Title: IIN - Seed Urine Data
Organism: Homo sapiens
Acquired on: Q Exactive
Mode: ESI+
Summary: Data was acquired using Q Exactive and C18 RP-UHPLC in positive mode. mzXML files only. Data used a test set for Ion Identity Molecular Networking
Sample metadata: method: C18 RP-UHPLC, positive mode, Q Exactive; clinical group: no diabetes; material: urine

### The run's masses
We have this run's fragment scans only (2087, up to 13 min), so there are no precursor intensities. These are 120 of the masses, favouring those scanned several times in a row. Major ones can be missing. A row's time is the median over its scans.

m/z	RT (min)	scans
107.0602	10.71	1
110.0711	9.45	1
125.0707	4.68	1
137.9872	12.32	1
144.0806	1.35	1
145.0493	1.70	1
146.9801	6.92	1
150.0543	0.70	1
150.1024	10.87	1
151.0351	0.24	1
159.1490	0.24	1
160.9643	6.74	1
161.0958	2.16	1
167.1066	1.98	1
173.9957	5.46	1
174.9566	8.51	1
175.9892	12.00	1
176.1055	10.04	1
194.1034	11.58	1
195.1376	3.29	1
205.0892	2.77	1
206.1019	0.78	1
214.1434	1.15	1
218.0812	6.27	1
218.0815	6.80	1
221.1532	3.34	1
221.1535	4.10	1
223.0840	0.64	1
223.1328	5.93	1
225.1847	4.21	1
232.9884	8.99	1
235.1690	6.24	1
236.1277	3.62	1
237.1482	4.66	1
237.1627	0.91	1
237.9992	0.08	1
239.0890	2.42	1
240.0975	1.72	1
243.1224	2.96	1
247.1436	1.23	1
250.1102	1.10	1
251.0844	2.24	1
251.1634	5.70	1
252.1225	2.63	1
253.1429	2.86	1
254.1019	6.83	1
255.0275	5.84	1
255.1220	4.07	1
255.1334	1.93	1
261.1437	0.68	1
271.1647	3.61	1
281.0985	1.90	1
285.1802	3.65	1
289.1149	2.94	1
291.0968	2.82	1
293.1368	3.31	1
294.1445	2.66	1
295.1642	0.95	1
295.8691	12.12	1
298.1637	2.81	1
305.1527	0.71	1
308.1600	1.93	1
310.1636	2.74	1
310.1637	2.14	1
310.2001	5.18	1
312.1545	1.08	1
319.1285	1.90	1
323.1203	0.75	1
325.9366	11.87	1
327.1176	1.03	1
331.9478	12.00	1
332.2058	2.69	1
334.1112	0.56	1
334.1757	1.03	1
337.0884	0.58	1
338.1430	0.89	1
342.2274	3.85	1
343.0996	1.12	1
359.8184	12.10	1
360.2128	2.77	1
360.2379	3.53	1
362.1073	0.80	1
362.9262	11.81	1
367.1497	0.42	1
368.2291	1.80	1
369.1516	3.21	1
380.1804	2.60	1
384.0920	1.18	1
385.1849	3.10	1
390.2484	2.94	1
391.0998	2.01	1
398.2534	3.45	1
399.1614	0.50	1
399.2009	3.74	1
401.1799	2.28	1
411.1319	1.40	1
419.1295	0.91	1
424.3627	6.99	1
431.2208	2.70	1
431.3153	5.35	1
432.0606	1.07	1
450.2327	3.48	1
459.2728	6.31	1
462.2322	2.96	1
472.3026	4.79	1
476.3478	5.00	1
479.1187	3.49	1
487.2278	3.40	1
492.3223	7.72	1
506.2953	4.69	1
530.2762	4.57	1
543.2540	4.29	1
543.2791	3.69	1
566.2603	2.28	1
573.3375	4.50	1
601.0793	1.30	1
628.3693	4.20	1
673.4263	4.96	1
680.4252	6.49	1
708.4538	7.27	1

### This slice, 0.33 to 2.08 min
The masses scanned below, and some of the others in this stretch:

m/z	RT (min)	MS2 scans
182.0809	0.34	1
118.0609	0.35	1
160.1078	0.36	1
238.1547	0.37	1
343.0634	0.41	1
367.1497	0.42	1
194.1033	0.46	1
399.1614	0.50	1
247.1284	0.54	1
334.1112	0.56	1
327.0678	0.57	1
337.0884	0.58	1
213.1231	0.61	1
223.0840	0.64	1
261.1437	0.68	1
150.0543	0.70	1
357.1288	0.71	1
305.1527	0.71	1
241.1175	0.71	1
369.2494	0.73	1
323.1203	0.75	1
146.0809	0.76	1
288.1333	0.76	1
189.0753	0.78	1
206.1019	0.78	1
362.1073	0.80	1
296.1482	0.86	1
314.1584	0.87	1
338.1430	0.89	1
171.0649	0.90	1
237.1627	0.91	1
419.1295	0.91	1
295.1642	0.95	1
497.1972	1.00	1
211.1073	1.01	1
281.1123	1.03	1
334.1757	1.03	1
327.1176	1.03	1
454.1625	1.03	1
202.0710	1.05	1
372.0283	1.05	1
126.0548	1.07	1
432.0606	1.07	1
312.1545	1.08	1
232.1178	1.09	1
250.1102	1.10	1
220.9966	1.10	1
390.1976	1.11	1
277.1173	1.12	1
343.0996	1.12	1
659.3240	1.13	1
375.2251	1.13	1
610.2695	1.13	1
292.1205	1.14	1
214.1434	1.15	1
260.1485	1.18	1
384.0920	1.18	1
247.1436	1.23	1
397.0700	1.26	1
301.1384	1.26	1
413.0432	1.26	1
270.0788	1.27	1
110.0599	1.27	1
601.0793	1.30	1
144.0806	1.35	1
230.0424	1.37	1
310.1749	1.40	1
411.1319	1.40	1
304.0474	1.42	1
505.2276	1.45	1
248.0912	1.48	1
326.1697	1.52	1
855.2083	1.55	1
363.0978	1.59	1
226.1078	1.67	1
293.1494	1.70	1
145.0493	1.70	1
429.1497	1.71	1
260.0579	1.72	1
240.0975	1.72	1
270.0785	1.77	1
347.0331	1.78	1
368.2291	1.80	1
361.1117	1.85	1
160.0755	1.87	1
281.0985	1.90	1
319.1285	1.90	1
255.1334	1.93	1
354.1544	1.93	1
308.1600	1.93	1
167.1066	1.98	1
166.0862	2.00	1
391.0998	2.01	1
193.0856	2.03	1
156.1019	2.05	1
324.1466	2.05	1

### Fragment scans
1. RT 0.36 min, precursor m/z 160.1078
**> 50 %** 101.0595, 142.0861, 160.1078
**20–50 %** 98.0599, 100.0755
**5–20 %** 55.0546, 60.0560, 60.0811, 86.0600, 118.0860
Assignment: Likely formula C6H13N3O2 ([M+H]+, ion C6H14N3O2+). Confidence 0.96.
Peaks: m/z 55.0546 C4H7+; m/z 60.0811 C3H10N+; m/z 86.0600 C4H8NO+; m/z 98.0599 C5H8NO+; m/z 100.0755 C5H10NO+; m/z 101.0595 C5H9O2+; m/z 118.0860 C5H12NO2+; m/z 160.1078 C6H14N3O2+ (precursor)
Candidates for C6H13N3O2 [M+H]+, with the chance of each: delta-guanidinovaleric acid, N=C(N)NCCCCC(=O)O 14%; other 86%

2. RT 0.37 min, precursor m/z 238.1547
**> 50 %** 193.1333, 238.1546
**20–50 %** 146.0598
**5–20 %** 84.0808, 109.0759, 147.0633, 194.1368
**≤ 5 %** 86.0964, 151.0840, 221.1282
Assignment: Composition C12H20N3O2+; not identified further. Confidence 0.98. Class: Carboxylic acids and derivatives.
Peaks: m/z 84.0808 C5H10N+; m/z 109.0759 C6H9N2+; m/z 146.0598 C9H8NO+; m/z 193.1333 C11H17N2O+; m/z 221.1282 C12H17N2O2+; m/z 238.1546 C12H20N3O2+ (precursor)

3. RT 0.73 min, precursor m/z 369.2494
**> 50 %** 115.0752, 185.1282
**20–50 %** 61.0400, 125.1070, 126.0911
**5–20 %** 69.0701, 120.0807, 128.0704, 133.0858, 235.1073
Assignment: Composition C18H33N4O4+; not identified further. Confidence 0.94.
Peaks: m/z 69.0701 C5H9+; m/z 115.0752 C6H11O2+; m/z 120.0807 C8H10N+; m/z 125.1070 C7H13N2+; m/z 126.0911 C7H12NO+; m/z 128.0704 C6H10NO2+; m/z 185.1282 C9H17N2O2+

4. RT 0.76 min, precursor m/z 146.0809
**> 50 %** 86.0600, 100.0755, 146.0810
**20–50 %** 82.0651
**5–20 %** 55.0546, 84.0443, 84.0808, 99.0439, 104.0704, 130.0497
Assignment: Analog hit: 3-hydroxybutyroyl 5-aminovaleric acid | CC(O)CC(=O)NCCCCC(=O)O | [M+H]+ | delta -58.0419 | -C3H6O. 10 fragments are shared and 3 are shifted. So [M+H]+ of C6H11NO3. The formula is firmer than the structure.
Peaks: m/z 55.0546 C4H7+; m/z 82.0651 C5H8N+; m/z 86.0600 C4H8NO+; m/z 100.0755 C5H10NO+; m/z 104.0704 C4H10NO2+; m/z 130.0497 C5H8NO3+; m/z 146.0810 C6H12NO3+ (precursor)

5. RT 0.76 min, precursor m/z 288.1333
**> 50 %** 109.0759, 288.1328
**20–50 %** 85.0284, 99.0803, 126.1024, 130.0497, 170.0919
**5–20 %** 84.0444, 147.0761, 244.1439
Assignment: Ion formula probably C15H18N3O3+. Confidence 0.64.
Peaks: m/z 84.0444 C4H6NO+; m/z 85.0284 C4H5O2+; m/z 99.0803 C6H11O+; m/z 109.0759 C6H9N2+; m/z 126.1024 C6H12N3+; m/z 130.0497 C5H8NO3+; m/z 147.0761 C5H11N2O3+; m/z 170.0919 C7H12N3O2+; m/z 244.1439 C14H18N3O+; m/z 288.1328 C15H18N3O3+ (precursor)

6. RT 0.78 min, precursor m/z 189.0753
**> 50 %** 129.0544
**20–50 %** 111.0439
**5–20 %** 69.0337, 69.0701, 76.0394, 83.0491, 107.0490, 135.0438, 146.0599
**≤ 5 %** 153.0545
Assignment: Composition C8H13O5+; not identified further. Confidence 1.00.
Peaks: m/z 69.0337 C4H5O+; m/z 69.0701 C5H9+; m/z 83.0491 C5H7O+; m/z 107.0490 C7H7O+; m/z 111.0439 C6H7O2+; m/z 129.0544 C6H9O3+; m/z 135.0438 C8H7O2+

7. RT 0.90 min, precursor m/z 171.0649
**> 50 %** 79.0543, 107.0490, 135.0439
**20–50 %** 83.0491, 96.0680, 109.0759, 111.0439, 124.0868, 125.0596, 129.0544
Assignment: Composition C8H11O4+; not identified further. Confidence 1.00.
Peaks: m/z 79.0543 C6H7+; m/z 83.0491 C5H7O+; m/z 107.0490 C7H7O+; m/z 111.0439 C6H7O2+; m/z 125.0596 C7H9O2+; m/z 129.0544 C6H9O3+; m/z 135.0439 C8H7O2+

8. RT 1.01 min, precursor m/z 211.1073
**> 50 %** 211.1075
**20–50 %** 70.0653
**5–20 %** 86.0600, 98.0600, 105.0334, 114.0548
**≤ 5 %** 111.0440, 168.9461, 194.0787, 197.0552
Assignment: Tentatively Cyclic-Pro-hyp, O=C1C2CC(O)CN2C(=O)C2CCCN12 or a related isomer (C10H14N2O3, [M+H]+). Confidence 0.57.
Peaks: m/z 70.0653 C4H8N+; m/z 86.0600 C4H8NO+; m/z 98.0600 C5H8NO+; m/z 105.0334 C7H5O+; m/z 111.0440 C6H7O2+; m/z 114.0548 C5H8NO2+; m/z 211.1075 C10H15N2O3+ (precursor)

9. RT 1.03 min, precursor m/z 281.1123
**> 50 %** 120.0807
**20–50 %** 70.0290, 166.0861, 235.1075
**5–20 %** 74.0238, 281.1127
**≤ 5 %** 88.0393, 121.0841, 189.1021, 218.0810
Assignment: [M+H]+ of C13H16N2O5; best candidate, uncertain: beta-aspartyl-phenylalanine, NC(CC(=O)NC(Cc1ccccc1)C(=O)O)C(=O)O. Confidence 0.62.
Peaks: m/z 70.0290 C3H4NO+; m/z 74.0238 C2H4NO2+; m/z 120.0807 C8H10N+; m/z 166.0861 C9H12NO2+; m/z 189.1021 C11H13N2O+; m/z 235.1075 C12H15N2O3+; m/z 281.1127 C13H17N2O5+ (precursor)
Candidates for C13H16N2O5 [M+H]+, with the chance of each: beta-aspartyl-phenylalanine, NC(CC(=O)NC(Cc1ccccc1)C(=O)O)C(=O)O 62%; Asp-Phe, NC(CC(=O)O)C(=O)NC(Cc1ccccc1)C(=O)O 5%; other 33%

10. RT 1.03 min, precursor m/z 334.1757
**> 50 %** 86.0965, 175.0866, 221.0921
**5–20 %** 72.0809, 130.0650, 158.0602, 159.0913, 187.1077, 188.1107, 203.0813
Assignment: Likely formula C17H23N3O4 ([M+H]+, ion C17H24N3O4+). Confidence 0.95.
Peaks: m/z 72.0809 C4H10N+; m/z 86.0965 C5H12N+; m/z 130.0650 C9H8N+; m/z 158.0602 C10H8NO+; m/z 159.0913 C10H11N2+; m/z 175.0866 C10H11N2O+; m/z 187.1077 C8H15N2O3+; m/z 203.0813 C11H11N2O2+; m/z 221.0921 C11H13N2O3+
Candidates for C17H23N3O4 [M+H]+, with the chance of each: CC(C)CC(N)C(=O)NC(CC1C(=O)Nc2ccccc21)C(=O)O (in silico) 11%; other 89%

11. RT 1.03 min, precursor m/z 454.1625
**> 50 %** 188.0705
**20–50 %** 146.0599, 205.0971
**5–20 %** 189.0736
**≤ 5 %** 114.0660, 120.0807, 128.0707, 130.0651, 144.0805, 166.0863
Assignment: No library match. Ranked ion formulas (unconfirmed): C20H28N3O7S+ 0.16.

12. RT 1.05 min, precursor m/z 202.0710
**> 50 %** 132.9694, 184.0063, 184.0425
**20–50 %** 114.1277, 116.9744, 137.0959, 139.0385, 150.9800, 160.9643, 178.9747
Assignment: Ion formula probably C8H12NO5+. Another ion of the same compound would help confirm this. Some main peaks are unassigned, so the spectrum may be mixed.

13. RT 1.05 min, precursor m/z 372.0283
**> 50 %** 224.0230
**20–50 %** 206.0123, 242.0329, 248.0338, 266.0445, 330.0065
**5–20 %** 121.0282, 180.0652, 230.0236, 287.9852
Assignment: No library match. No formula scored well.

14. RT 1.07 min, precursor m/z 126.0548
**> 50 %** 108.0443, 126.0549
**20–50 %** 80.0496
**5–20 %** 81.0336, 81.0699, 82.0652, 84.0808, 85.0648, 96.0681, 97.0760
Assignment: Likely formula C6H7NO2 ([M+H]+, ion C6H8NO2+). Confidence 0.87.
Peaks: m/z 80.0496 C5H6N+; m/z 81.0336 C5H5O+; m/z 82.0652 C5H8N+; m/z 108.0443 C6H6NO+; m/z 126.0549 C6H8NO2+ (precursor)

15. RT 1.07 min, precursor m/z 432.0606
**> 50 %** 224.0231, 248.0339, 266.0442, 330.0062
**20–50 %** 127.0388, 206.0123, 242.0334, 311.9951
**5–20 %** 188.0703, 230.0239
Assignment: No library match. No formula scored well. Small ions: 127.0388 C6H7O3+.

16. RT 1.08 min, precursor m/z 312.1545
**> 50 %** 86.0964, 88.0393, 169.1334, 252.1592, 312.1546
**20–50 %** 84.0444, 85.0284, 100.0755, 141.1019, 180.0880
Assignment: Ion formula probably C14H22N3O5+. Another ion of the same compound would help confirm this. Confidence 0.76.
Peaks: m/z 84.0444 C4H6NO+; m/z 85.0284 C4H5O2+; m/z 86.0964 C5H12N+; m/z 88.0393 C3H6NO2+; m/z 100.0755 C5H10NO+; m/z 141.1019 C7H13N2O+; m/z 169.1334 C9H17N2O+; m/z 312.1546 C14H22N3O5+ (precursor)

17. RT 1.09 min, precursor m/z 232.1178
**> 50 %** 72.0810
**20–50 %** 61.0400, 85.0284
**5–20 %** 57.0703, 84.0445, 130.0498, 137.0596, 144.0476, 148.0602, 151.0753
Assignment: Ion formula probably C10H18NO5+. Confidence 0.63.
Peaks: m/z 57.0703 C4H9+; m/z 72.0810 C4H10N+; m/z 84.0445 C4H6NO+; m/z 85.0284 C4H5O2+; m/z 130.0498 C5H8NO3+; m/z 137.0596 C8H9O2+; m/z 148.0602 C5H10NO4+; m/z 151.0753 C9H11O2+

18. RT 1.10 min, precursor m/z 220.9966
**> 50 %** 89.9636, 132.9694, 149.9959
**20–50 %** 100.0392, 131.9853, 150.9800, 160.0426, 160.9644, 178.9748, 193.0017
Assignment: Reads as inorganic or metal-containing ion. Confidence 0.80.

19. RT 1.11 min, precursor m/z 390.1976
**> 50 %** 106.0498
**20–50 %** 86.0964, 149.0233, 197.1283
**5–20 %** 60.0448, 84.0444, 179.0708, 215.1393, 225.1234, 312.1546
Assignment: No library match. No formula scored well. Small ions: 106.0498 C3H8NO3+, 86.0964 C5H12N+, 84.0444 C4H6NO+, 60.0448 C2H6NO+.

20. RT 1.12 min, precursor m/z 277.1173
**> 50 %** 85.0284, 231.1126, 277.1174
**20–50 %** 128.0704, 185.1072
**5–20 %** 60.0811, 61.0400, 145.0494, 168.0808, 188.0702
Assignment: Ion formula probably C14H17N2O4+. This scan alone may not settle the call. Confidence 0.77.
Peaks: m/z 60.0811 C3H10N+; m/z 85.0284 C4H5O2+; m/z 128.0704 C6H10NO2+; m/z 145.0494 C6H9O4+; m/z 168.0808 C12H10N+; m/z 185.1072 C12H13N2+; m/z 188.0702 C11H10NO2+; m/z 231.1126 C13H15N2O2+; m/z 277.1174 C14H17N2O4+ (precursor)

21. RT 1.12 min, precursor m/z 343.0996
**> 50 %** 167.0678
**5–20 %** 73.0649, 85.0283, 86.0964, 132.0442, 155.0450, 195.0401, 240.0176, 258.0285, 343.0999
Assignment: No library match. No formula scored well. Neutral losses: C6H8O6 to 167.0678. Small ions: 155.0450 C6H7N2O3+, 86.0964 C5H12N+, 85.0283 C4H5O2+, 73.0649 C4H9O+.

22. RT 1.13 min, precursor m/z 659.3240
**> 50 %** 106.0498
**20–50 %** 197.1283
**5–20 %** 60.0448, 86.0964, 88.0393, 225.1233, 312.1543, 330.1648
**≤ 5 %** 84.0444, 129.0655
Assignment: Ion formula probably C28H47N6O12+. Confidence 0.89.
Peaks: m/z 60.0448 C2H6NO+; m/z 84.0444 C4H6NO+; m/z 86.0964 C5H12N+; m/z 88.0393 C3H6NO2+; m/z 106.0498 C3H8NO3+; m/z 197.1283 C10H17N2O2+; m/z 225.1233 C11H17N2O3+; m/z 312.1543 C14H22N3O5+; m/z 330.1648 C14H24N3O6+
Candidates for C14H23N3O6 [2M+H]+, with the chance of each: CC(C)CC(NC(=O)C1CCC(=O)N1)C(=O)NC(CO)C(=O)O (in silico) 20%; other 80%

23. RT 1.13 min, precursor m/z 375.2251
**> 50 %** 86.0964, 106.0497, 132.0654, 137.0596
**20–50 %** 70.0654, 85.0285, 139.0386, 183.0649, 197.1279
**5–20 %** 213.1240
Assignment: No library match. No formula scored well. Small ions: 132.0654 C5H10NO3+, 106.0497 C3H8NO3+, 86.0964 C5H12N+, 85.0285 C4H5O2+, 70.0654 C4H8N+.

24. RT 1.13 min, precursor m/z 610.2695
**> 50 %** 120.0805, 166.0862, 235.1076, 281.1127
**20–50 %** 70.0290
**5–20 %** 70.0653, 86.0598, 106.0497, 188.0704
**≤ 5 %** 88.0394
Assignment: Likely formula C27H39N5O11 ([M+H]+, ion C27H40N5O11+). Confidence 0.86.
Peaks: m/z 70.0290 C3H4NO+; m/z 70.0653 C4H8N+; m/z 86.0598 C4H8NO+; m/z 88.0394 C3H6NO2+; m/z 106.0497 C3H8NO3+; m/z 120.0805 C8H10N+; m/z 166.0862 C9H12NO2+; m/z 188.0704 C11H10NO2+; m/z 235.1076 C12H15N2O3+; m/z 281.1127 C13H17N2O5+

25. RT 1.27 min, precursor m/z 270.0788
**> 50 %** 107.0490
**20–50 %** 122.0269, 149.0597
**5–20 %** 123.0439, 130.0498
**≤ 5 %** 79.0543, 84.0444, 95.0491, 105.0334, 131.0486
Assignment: Likely formula C12H15NO4S ([M+H]+, ion C12H16NO4S+). Confidence 0.93. Class: Carboxylic acids and derivatives.
Peaks: m/z 79.0543 C6H7+; m/z 84.0444 C4H6NO+; m/z 95.0491 C6H7O+; m/z 107.0490 C7H7O+; m/z 122.0269 C3H8NO2S+; m/z 123.0439 C7H7O2+; m/z 130.0498 C5H8NO3+; m/z 149.0597 C9H9O2+

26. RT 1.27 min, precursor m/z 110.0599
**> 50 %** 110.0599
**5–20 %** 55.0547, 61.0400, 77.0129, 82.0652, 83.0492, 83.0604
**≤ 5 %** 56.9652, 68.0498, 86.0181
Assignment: Composition C6H8NO+; not identified further. Confidence 0.98.
Peaks: m/z 55.0547 C4H7+; m/z 68.0498 C4H6N+; m/z 82.0652 C5H8N+; m/z 83.0492 C5H7O+; m/z 110.0599 C6H8NO+ (precursor)

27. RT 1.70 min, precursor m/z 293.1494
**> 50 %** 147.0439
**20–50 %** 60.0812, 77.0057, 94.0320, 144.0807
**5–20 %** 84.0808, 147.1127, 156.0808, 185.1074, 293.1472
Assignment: Likely formula C15H20N2O4 ([M+H]+, ion C15H21N2O4+). Confidence 0.96.
Peaks: m/z 60.0812 C3H10N+; m/z 84.0808 C5H10N+; m/z 144.0807 C10H10N+; m/z 147.0439 C9H7O2+; m/z 147.1127 C6H15N2O2+; m/z 156.0808 C11H10N+; m/z 185.1074 C12H13N2+; m/z 293.1472 C15H21N2O4+ (precursor)

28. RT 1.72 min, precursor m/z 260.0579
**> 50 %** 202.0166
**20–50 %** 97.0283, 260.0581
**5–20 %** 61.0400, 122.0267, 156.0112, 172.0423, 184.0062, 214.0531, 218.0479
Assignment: Likely formula C10H13NO5S ([M+H]+, ion C10H14NO5S+). Confidence 0.83. Class: Carboxylic acids and derivatives.
Peaks: m/z 97.0283 C5H5O2+; m/z 122.0267 C3H8NO2S+; m/z 156.0112 C6H6NO2S+; m/z 172.0423 C7H10NO2S+; m/z 184.0062 C7H6NO3S+; m/z 202.0166 C7H8NO4S+; m/z 214.0531 C9H12NO3S+; m/z 218.0479 C8H12NO4S+; m/z 260.0581 C10H14NO5S+ (precursor)

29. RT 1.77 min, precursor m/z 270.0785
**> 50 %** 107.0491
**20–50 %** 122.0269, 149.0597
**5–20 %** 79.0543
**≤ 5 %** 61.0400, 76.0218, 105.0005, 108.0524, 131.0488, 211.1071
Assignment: Likely formula C12H15NO4S ([M+H]+, ion C12H16NO4S+). Confidence 1.00. Class: Carboxylic acids and derivatives.
Peaks: m/z 79.0543 C6H7+; m/z 107.0491 C7H7O+; m/z 122.0269 C3H8NO2S+; m/z 149.0597 C9H9O2+
Candidates for C12H15NO4S [M+H]+, with the chance of each: NC(CSC(CC(=O)O)c1ccccc1)C(=O)O (in silico) 21%; other 79%

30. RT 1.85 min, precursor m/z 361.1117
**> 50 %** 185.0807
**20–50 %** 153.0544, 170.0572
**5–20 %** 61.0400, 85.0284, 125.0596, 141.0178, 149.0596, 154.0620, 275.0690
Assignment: Likely formula C15H20O10 ([M+H]+, ion C15H21O10+). Confidence 0.99. Class: Organooxygen compounds.
Peaks: m/z 85.0284 C4H5O2+; m/z 125.0596 C7H9O2+; m/z 141.0178 C6H5O4+; m/z 149.0596 C9H9O2+; m/z 153.0544 C8H9O3+; m/z 170.0572 C8H10O4+•; m/z 185.0807 C9H13O4+

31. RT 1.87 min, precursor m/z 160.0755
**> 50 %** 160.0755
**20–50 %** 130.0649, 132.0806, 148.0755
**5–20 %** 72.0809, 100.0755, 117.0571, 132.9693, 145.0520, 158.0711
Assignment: Composition C10H10NO+; not identified further. Confidence 1.00.
Peaks: m/z 117.0571 C8H7N+•; m/z 130.0649 C9H8N+; m/z 132.0806 C9H10N+; m/z 145.0520 C9H7NO+•

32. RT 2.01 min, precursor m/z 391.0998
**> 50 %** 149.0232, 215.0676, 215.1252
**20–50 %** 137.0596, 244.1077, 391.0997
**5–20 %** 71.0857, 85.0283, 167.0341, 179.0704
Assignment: Composition C17H20NaO9+; not identified further. Another ion of the same compound would help confirm this. Confidence 0.91.
Peaks: m/z 71.0857 C5H11+; m/z 85.0283 C4H5O2+; m/z 137.0596 C8H9O2+; m/z 149.0232 C8H5O3+; m/z 167.0341 C8H7O4+; m/z 179.0704 C10H11O3+; m/z 215.0676 C11H12NaO3+; m/z 244.1077 C13H17NaO3+•; m/z 391.0997 C17H20NaO9+ (precursor)

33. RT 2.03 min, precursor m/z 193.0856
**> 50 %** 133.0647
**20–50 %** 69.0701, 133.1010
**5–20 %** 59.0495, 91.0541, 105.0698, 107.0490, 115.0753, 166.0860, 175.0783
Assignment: Composition C11H13O3+; not identified further. Confidence 1.00.
Peaks: m/z 59.0495 C3H7O+; m/z 69.0701 C5H9+; m/z 91.0541 C7H7+; m/z 105.0698 C8H9+; m/z 107.0490 C7H7O+; m/z 133.0647 C9H9O+

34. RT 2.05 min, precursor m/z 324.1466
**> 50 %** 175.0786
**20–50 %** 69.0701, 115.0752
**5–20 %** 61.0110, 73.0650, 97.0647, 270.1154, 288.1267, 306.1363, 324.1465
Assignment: Formula only (level 4): C13H25NO6S, [M+H]+.
Peaks: m/z 61.0110 C2H5S+; m/z 69.0701 C5H9+; m/z 73.0650 C4H9O+; m/z 97.0647 C6H9O+; m/z 115.0752 C6H11O2+; m/z 175.0786 C8H15O2S+; m/z 270.1154 C13H20NO3S+; m/z 288.1267 C13H22NO4S+; m/z 306.1363 C13H24NO5S+; m/z 324.1465 C13H26NO6S+ (precursor)

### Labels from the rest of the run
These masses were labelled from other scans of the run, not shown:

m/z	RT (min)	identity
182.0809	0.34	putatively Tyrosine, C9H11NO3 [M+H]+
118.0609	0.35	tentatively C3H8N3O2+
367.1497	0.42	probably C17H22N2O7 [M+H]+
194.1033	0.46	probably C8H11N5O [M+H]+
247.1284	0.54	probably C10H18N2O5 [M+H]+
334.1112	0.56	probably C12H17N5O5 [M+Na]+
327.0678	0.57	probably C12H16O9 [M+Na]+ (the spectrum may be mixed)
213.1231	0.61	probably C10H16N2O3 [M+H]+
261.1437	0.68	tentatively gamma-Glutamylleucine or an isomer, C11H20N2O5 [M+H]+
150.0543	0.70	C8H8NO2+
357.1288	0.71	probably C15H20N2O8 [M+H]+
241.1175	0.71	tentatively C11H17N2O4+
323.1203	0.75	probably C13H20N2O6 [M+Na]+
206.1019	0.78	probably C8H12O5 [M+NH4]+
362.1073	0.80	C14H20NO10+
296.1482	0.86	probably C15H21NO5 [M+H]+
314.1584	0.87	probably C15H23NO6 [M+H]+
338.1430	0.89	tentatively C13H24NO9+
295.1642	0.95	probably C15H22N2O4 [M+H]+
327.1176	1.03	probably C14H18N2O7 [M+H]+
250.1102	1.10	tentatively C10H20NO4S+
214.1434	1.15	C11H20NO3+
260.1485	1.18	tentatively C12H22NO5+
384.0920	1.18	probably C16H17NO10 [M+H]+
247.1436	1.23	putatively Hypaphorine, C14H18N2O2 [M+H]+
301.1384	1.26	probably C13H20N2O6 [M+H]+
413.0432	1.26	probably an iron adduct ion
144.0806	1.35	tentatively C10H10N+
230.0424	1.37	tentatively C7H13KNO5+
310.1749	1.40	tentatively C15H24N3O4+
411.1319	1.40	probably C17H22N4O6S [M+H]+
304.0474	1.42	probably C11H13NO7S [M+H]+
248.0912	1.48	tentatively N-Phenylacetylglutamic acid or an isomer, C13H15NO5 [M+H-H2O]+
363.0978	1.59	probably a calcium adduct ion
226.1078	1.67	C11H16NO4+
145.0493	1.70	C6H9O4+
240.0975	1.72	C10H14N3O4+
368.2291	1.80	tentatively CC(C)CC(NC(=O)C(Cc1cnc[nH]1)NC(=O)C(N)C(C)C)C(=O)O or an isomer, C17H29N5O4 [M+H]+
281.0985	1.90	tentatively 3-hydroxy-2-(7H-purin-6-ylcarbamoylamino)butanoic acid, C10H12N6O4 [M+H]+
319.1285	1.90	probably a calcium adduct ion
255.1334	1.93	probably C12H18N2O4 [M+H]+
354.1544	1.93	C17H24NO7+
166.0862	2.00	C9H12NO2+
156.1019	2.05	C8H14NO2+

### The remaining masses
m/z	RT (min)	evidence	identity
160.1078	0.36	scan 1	probably C6H13N3O2 [M+H]+
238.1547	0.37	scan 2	C12H20N3O2+
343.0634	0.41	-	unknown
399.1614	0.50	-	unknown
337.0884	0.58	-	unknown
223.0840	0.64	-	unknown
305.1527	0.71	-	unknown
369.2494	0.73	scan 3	C18H33N4O4+
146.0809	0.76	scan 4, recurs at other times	probably C6H11NO3 [M+H]+ (perhaps background, or a peak's tail)
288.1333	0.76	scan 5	tentatively C15H18N3O3+
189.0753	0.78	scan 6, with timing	probably [M+H]+ of the molecule that gives 206.1019 (C8H12O5)
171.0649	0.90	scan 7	C8H11O4+
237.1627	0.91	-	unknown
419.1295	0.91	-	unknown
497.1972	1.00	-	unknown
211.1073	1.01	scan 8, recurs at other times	tentatively Cyclic-Pro-hyp or an isomer, C10H14N2O3 [M+H]+ (perhaps background, or a peak's tail)
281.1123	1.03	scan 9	tentatively beta-aspartyl-phenylalanine, C13H16N2O5 [M+H]+
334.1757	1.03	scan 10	probably C17H23N3O4 [M+H]+
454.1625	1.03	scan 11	unknown
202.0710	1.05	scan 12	tentatively C8H12NO5+ (the spectrum may be mixed)
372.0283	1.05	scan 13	unknown
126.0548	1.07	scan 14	probably C6H7NO2 [M+H]+
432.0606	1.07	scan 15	unknown
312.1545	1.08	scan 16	tentatively C14H22N3O5+
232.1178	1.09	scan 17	tentatively C10H18NO5+
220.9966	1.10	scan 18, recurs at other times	probably an inorganic or metal-containing ion (perhaps background, or a peak's tail)
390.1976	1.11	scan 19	unknown
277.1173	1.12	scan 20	tentatively C14H17N2O4+
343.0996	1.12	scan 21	unknown
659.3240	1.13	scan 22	tentatively C28H47N6O12+
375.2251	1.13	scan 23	unknown
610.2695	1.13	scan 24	probably C27H39N5O11 [M+H]+
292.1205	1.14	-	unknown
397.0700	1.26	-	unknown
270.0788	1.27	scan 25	probably C12H15NO4S [M+H]+
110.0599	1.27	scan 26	C6H8NO+
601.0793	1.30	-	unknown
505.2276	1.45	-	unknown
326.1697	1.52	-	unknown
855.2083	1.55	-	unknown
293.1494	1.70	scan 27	probably C15H20N2O4 [M+H]+
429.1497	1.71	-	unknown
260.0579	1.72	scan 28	probably C10H13NO5S [M+H]+
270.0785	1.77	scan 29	probably C12H15NO4S [M+H]+
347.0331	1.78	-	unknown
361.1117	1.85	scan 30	probably C15H20O10 [M+H]+
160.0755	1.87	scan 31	C10H10NO+
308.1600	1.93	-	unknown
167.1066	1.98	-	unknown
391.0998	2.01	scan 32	probably C17H20NaO9+
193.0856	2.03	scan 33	C11H13O3+
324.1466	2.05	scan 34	probably C13H25NO6S [M+H]+

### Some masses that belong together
- At 0.78 min, 2 masses probably come from one molecule, C8H12O5: 206.1019 [M+NH4]+ and 189.0753 [M+H]+.